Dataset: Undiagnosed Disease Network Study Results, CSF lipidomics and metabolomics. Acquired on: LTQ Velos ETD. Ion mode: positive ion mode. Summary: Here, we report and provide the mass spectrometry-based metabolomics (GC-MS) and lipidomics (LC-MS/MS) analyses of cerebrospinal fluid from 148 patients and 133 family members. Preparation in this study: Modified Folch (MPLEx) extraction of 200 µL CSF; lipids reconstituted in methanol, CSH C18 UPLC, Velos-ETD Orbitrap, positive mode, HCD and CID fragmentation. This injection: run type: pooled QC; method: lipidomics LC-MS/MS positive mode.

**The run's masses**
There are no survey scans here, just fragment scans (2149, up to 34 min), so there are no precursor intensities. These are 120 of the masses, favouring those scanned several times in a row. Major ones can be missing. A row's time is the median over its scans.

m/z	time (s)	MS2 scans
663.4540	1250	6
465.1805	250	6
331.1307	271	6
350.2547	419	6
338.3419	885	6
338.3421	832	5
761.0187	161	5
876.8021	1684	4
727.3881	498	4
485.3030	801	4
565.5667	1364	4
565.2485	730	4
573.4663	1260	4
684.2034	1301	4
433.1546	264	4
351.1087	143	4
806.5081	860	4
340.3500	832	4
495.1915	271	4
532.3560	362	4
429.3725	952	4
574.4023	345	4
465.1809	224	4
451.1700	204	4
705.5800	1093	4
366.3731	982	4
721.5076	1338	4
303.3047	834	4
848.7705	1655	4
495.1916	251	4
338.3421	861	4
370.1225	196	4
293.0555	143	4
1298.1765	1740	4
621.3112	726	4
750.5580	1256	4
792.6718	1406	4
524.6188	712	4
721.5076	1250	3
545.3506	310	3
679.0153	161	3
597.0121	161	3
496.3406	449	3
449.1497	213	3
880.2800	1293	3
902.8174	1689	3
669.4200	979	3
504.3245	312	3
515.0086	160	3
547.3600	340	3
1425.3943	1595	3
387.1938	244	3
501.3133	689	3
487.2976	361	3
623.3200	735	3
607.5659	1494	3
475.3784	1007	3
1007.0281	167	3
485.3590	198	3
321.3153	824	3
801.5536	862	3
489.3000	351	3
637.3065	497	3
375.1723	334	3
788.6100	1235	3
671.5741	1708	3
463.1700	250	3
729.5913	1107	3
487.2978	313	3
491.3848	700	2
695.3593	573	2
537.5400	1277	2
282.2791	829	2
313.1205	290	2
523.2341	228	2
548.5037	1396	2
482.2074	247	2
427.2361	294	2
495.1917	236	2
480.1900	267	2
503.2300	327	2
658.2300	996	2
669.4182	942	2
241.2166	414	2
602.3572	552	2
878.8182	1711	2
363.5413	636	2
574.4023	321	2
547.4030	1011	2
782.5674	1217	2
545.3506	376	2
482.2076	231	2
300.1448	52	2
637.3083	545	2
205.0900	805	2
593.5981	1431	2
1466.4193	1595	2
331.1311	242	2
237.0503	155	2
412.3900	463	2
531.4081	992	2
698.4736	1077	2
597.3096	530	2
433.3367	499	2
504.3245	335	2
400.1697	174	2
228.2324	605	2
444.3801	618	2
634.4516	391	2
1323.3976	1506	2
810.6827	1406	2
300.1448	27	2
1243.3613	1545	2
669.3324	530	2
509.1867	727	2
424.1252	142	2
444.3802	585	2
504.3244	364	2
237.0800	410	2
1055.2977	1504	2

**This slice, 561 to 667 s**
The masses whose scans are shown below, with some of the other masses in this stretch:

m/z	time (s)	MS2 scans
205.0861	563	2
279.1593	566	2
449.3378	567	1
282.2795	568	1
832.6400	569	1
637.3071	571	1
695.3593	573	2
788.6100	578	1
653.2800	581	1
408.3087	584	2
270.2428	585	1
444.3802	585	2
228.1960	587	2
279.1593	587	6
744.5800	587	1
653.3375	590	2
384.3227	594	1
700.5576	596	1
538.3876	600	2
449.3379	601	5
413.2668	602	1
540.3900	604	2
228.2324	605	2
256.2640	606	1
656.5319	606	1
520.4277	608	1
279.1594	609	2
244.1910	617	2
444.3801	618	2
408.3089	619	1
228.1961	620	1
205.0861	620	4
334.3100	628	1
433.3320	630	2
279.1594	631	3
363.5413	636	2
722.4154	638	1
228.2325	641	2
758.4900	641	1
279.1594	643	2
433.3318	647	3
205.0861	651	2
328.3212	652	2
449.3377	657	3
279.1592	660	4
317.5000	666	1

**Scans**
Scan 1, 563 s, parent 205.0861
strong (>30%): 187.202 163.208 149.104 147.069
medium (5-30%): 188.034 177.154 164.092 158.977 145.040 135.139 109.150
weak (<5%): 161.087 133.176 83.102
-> Ion formula probably C12H13O3+. A better scan would help confirm this. Some main peaks are unassigned, so the spectrum may be mixed.

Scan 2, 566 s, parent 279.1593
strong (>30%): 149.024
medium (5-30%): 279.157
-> Ion C16H23O4+, likely [M+H]+ of C16H22O4; structure open.
Structure candidates for C16H22O4 [M+H]+, most likely first:
  Dibutyl phthalate, CCCCOC(=O)c1ccccc1C(=O)OCCCC 30%
  Diisobutyl phthalate, CC(C)COC(=O)c1ccccc1C(=O)OCC(C)C 7%
  Octyl hydrogen phthalate, CCCCCCCCOC(=O)c1ccccc1C(=O)O 6%
  other 57%
Assigned peaks:
  m/z 149.024 C8H5O3+
  m/z 279.157 C16H23O4+ (precursor)

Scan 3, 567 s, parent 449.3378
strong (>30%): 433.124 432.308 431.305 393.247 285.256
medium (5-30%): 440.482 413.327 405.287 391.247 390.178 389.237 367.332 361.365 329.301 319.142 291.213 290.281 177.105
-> Ion formula probably C26H45N2O4+.

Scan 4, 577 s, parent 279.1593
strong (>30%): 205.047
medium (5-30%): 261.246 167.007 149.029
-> The ion is C16H23O4+. A better scan would help confirm this. Some main peaks are unassigned, so the spectrum may be mixed.

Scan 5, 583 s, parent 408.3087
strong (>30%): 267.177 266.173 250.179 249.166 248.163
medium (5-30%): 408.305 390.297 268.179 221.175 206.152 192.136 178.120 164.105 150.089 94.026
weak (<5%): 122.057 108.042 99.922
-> Ion formula probably C22H43NNaO4+. This ion alone may not settle the call.
Assigned peaks:
  m/z 94.026 C3H5NNaO+
  m/z 108.042 C4H7NNaO+
  m/z 150.089 C7H13NNaO+
  m/z 164.105 C8H15NNaO+
  m/z 178.120 C9H17NNaO+
  m/z 192.136 C10H19NNaO+
  m/z 206.152 C11H21NNaO+
  m/z 221.175 C11H25O4+
  m/z 248.163 C13H23NNaO2+
  m/z 250.179 C13H25NNaO2+
  m/z 266.173 C13H25NNaO3+
  m/z 408.305 C22H43NNaO4+ (precursor)

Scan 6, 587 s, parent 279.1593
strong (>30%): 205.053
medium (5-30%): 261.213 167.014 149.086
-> The ion is C16H23O4+. A better scan would help confirm this. Some main peaks are unassigned, so the spectrum may be mixed.

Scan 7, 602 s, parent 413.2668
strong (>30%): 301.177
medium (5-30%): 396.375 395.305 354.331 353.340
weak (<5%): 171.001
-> Ion C24H38NaO4+, likely [M+Na]+ of C24H38O4; structure open. Class: Phenol esters.
Assigned peaks:
  m/z 301.177 C17H26NaO3+

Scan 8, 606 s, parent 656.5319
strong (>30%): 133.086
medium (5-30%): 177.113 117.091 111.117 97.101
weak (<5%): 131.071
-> [M+NH4]+ of C34H70O10; a weak lead is CCCCCCCCCCCCCCCCOCCOCCOCCOCCOCCOCCOCCOCCOCCO or something close to it. Class: Organooxygen compounds.
Assigned peaks:
  m/z 97.101 C7H13+
  m/z 111.117 C8H15+
  m/z 117.091 C6H13O2+

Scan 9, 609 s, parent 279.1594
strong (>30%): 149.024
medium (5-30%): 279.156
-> Ion C16H23O4+, likely [M+H]+ of C16H22O4; structure open.
Structure candidates for C16H22O4 [M+H]+, most likely first:
  Dibutyl phthalate, CCCCOC(=O)c1ccccc1C(=O)OCCCC 30%
  Octyl hydrogen phthalate, CCCCCCCCOC(=O)c1ccccc1C(=O)O 7%
  Diisobutyl phthalate, CC(C)COC(=O)c1ccccc1C(=O)OCC(C)C 7%
  other 56%
Assigned peaks:
  m/z 149.024 C8H5O3+

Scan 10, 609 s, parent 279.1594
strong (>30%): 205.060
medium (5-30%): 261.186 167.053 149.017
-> The ion is C16H23O4+. A better scan would help confirm this. Some main peaks are unassigned, so the spectrum may be mixed.

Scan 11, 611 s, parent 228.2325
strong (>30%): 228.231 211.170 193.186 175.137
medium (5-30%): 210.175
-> Ion formula probably C14H30NO+. A better scan would help confirm this. Some main peaks are unassigned, so the spectrum may be mixed.

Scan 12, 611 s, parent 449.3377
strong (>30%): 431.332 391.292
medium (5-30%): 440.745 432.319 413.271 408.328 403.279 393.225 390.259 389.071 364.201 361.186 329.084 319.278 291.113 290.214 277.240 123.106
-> Ion formula probably C26H45N2O4+.

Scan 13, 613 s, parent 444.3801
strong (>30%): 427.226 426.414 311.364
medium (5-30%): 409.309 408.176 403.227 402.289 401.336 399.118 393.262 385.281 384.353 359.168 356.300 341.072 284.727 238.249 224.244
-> Reads as siloxane background ion. A better scan would help confirm this.

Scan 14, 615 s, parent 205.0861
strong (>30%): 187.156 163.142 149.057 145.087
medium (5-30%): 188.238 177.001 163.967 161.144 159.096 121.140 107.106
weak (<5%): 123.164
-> Ion formula probably C12H13O3+. A better scan would help confirm this. Some main peaks are unassigned, so the spectrum may be mixed.

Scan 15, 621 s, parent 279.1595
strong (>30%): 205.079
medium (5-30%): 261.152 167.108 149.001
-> The ion is C16H23O4+. A better scan would help confirm this. Some main peaks are unassigned, so the spectrum may be mixed.

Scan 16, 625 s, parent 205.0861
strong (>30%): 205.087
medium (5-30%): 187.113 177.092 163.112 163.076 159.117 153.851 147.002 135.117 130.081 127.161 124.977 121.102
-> Ion formula probably C12H13O3+. A better scan would help confirm this.

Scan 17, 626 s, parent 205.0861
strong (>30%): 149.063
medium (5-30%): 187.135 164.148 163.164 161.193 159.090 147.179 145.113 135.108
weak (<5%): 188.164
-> Ion formula probably C12H13O3+. A better scan would help confirm this. Some main peaks are unassigned, so the spectrum may be mixed.

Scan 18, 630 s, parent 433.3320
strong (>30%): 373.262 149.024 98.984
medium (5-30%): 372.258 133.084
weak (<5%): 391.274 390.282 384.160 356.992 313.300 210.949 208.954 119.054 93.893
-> Ion formula probably C27H45O4+.

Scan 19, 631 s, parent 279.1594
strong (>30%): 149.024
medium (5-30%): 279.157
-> Ion C16H23O4+, likely [M+H]+ of C16H22O4; structure open.
Structure candidates for C16H22O4 [M+H]+, most likely first:
  Dibutyl phthalate, CCCCOC(=O)c1ccccc1C(=O)OCCCC 30%
  Diisobutyl phthalate, CC(C)COC(=O)c1ccccc1C(=O)OCC(C)C 7%
  Octyl hydrogen phthalate, CCCCCCCCOC(=O)c1ccccc1C(=O)O 6%
  other 57%
Assigned peaks:
  m/z 149.024 C8H5O3+
  m/z 279.157 C16H23O4+ (precursor)

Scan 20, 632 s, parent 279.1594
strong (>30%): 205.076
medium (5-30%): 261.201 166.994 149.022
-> The ion is C16H23O4+. A better scan would help confirm this. Some main peaks are unassigned, so the spectrum may be mixed.

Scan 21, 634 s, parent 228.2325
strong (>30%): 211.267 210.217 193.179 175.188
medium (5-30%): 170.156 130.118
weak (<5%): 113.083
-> Ion formula probably C14H30NO+. A better scan would help confirm this.

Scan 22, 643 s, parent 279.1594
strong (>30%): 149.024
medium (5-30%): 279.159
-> [M+H]+ of C16H22O4; a weak lead is Dibutyl phthalate, CCCCOC(=O)c1ccccc1C(=O)OCCCC or something close to it. Class: Benzene and substituted derivatives.
Assigned peaks:
  m/z 149.024 C8H5O3+
  m/z 279.159 C16H23O4+ (precursor)

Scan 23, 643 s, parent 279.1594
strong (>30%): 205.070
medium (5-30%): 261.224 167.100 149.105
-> The ion is C16H23O4+. A better scan would help confirm this. Some main peaks are unassigned, so the spectrum may be mixed.

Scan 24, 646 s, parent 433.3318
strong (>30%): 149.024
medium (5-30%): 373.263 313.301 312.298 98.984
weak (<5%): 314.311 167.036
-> Tentative formulas, best first: C27H45O4+ 0.09.

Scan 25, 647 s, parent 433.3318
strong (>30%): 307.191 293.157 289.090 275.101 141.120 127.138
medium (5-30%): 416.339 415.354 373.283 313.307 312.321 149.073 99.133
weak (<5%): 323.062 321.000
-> Ion formula probably C27H45O4+. A better scan would help confirm this. Some main peaks are unassigned, so the spectrum may be mixed.

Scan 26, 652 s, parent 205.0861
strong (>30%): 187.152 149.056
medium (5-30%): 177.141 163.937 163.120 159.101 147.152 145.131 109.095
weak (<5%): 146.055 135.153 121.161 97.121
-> Ion formula probably C12H13O3+. A better scan would help confirm this. Some main peaks are unassigned, so the spectrum may be mixed.

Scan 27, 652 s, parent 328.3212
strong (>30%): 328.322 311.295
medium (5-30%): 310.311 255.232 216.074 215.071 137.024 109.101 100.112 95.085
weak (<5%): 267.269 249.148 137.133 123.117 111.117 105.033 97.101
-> [M+H]+ of C20H41NO2; a weak lead is NAE 18:0, CCCCCCCCCCCCCCCCCC(=O)NCCO or something close to it.
Assigned peaks:
  m/z 95.085 C7H11+
  m/z 97.101 C7H13+
  m/z 100.112 C6H14N+
  m/z 109.101 C8H13+
  m/z 111.117 C8H15+
  m/z 123.117 C9H15+
  m/z 255.232 C16H31O2+ loss of C4H11N
  m/z 267.269 C18H35O+ loss of C2H7NO
  m/z 310.311 C20H40NO+ loss of H2O
  m/z 311.295 C20H39O2+ loss of NH3
  m/z 328.322 C20H42NO2+ (precursor)

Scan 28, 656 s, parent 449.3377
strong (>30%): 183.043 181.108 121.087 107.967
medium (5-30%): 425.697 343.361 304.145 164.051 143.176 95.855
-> Ion formula probably C26H45N2O4+. A better scan would help confirm this.

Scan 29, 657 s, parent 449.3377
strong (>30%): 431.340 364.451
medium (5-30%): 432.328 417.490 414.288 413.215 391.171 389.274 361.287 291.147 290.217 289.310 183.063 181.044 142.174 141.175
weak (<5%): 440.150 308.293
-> Ion formula probably C26H45N2O4+. A better scan would help confirm this. Some main peaks are unassigned, so the spectrum may be mixed.

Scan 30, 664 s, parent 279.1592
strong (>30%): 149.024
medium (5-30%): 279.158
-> Ion C16H23O4+, likely [M+H]+ of C16H22O4; structure open. Class: Benzene and substituted derivatives.
Structure candidates for C16H22O4 [M+H]+, most likely first:
  Dibutyl phthalate, CCCCOC(=O)c1ccccc1C(=O)OCCCC 30%
  Octyl hydrogen phthalate, CCCCCCCCOC(=O)c1ccccc1C(=O)O 7%
  Diisobutyl phthalate, CC(C)COC(=O)c1ccccc1C(=O)OCC(C)C 7%
  other 56%
Assigned peaks:
  m/z 149.024 C8H5O3+
  m/z 279.158 C16H23O4+ (precursor)

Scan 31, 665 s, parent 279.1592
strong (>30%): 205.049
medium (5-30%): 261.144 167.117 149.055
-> The ion is C16H23O4+. A better scan would help confirm this. Some main peaks are unassigned, so the spectrum may be mixed.

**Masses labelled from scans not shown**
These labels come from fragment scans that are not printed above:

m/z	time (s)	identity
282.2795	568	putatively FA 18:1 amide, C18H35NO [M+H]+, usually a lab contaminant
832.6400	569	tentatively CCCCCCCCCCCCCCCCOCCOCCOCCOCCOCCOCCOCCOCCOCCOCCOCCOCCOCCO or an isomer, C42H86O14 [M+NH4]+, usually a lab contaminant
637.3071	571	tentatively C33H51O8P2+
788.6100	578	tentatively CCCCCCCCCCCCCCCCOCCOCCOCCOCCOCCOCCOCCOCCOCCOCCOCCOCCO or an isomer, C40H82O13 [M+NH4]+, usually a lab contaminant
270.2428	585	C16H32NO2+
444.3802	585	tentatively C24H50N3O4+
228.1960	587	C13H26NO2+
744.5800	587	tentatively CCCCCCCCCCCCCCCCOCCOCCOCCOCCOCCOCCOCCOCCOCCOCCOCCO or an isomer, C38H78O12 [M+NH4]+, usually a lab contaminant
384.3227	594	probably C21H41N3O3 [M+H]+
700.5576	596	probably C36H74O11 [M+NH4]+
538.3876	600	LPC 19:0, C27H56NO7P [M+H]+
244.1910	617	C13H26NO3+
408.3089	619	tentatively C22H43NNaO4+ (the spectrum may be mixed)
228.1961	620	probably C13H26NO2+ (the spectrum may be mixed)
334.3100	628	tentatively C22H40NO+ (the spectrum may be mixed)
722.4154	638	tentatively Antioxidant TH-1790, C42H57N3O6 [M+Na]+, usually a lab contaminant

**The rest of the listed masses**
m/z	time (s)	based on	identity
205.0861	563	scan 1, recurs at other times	tentatively C12H13O3+ (the spectrum may be mixed) (perhaps background, or a peak's tail)
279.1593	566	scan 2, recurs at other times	probably C16H22O4 [M+H]+ (perhaps background, or a peak's tail)
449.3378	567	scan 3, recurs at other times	tentatively C26H45N2O4+ (perhaps background, or a peak's tail)
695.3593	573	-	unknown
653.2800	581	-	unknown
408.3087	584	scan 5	tentatively C22H43NNaO4+
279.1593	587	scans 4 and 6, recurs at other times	probably C16H23O4+ (the spectrum may be mixed) (perhaps background, or a peak's tail)
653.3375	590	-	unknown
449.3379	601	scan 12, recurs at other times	tentatively C26H45N2O4+ (perhaps background, or a peak's tail)
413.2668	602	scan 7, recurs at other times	probably C24H38O4 [M+Na]+ (perhaps background, or a peak's tail)
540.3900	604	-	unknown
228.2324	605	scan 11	tentatively C14H30NO+ (the spectrum may be mixed)
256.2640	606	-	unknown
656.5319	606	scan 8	tentatively CCCCCCCCCCCCCCCCOCCOCCOCCOCCOCCOCCOCCOCCOCCO or an isomer, C34H70O10 [M+NH4]+, usually a lab contaminant
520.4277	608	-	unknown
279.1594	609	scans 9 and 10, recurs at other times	probably C16H22O4 [M+H]+ (perhaps background, or a peak's tail)
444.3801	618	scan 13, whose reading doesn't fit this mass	unknown
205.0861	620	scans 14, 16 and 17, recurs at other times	tentatively C12H13O3+ (the spectrum may be mixed) (perhaps background, or a peak's tail)
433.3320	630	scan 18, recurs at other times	tentatively C27H45O4+ (perhaps background, or a peak's tail)
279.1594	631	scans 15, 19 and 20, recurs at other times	probably C16H22O4 [M+H]+ (perhaps background, or a peak's tail)
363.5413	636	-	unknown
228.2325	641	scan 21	tentatively C14H30NO+
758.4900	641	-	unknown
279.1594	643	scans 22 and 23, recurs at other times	tentatively Dibutyl phthalate or an isomer, C16H22O4 [M+H]+, usually a lab contaminant (perhaps background, or a peak's tail)
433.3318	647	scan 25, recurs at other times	tentatively C27H45O4+ (the spectrum may be mixed) (perhaps background, or a peak's tail)
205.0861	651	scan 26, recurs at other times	tentatively C12H13O3+ (the spectrum may be mixed) (perhaps background, or a peak's tail)
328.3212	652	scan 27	tentatively NAE 18:0 or an isomer, C20H41NO2 [M+H]+
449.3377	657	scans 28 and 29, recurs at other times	tentatively C26H45N2O4+ (perhaps background, or a peak's tail)
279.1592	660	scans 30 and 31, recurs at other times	probably C16H22O4 [M+H]+ (perhaps background, or a peak's tail)
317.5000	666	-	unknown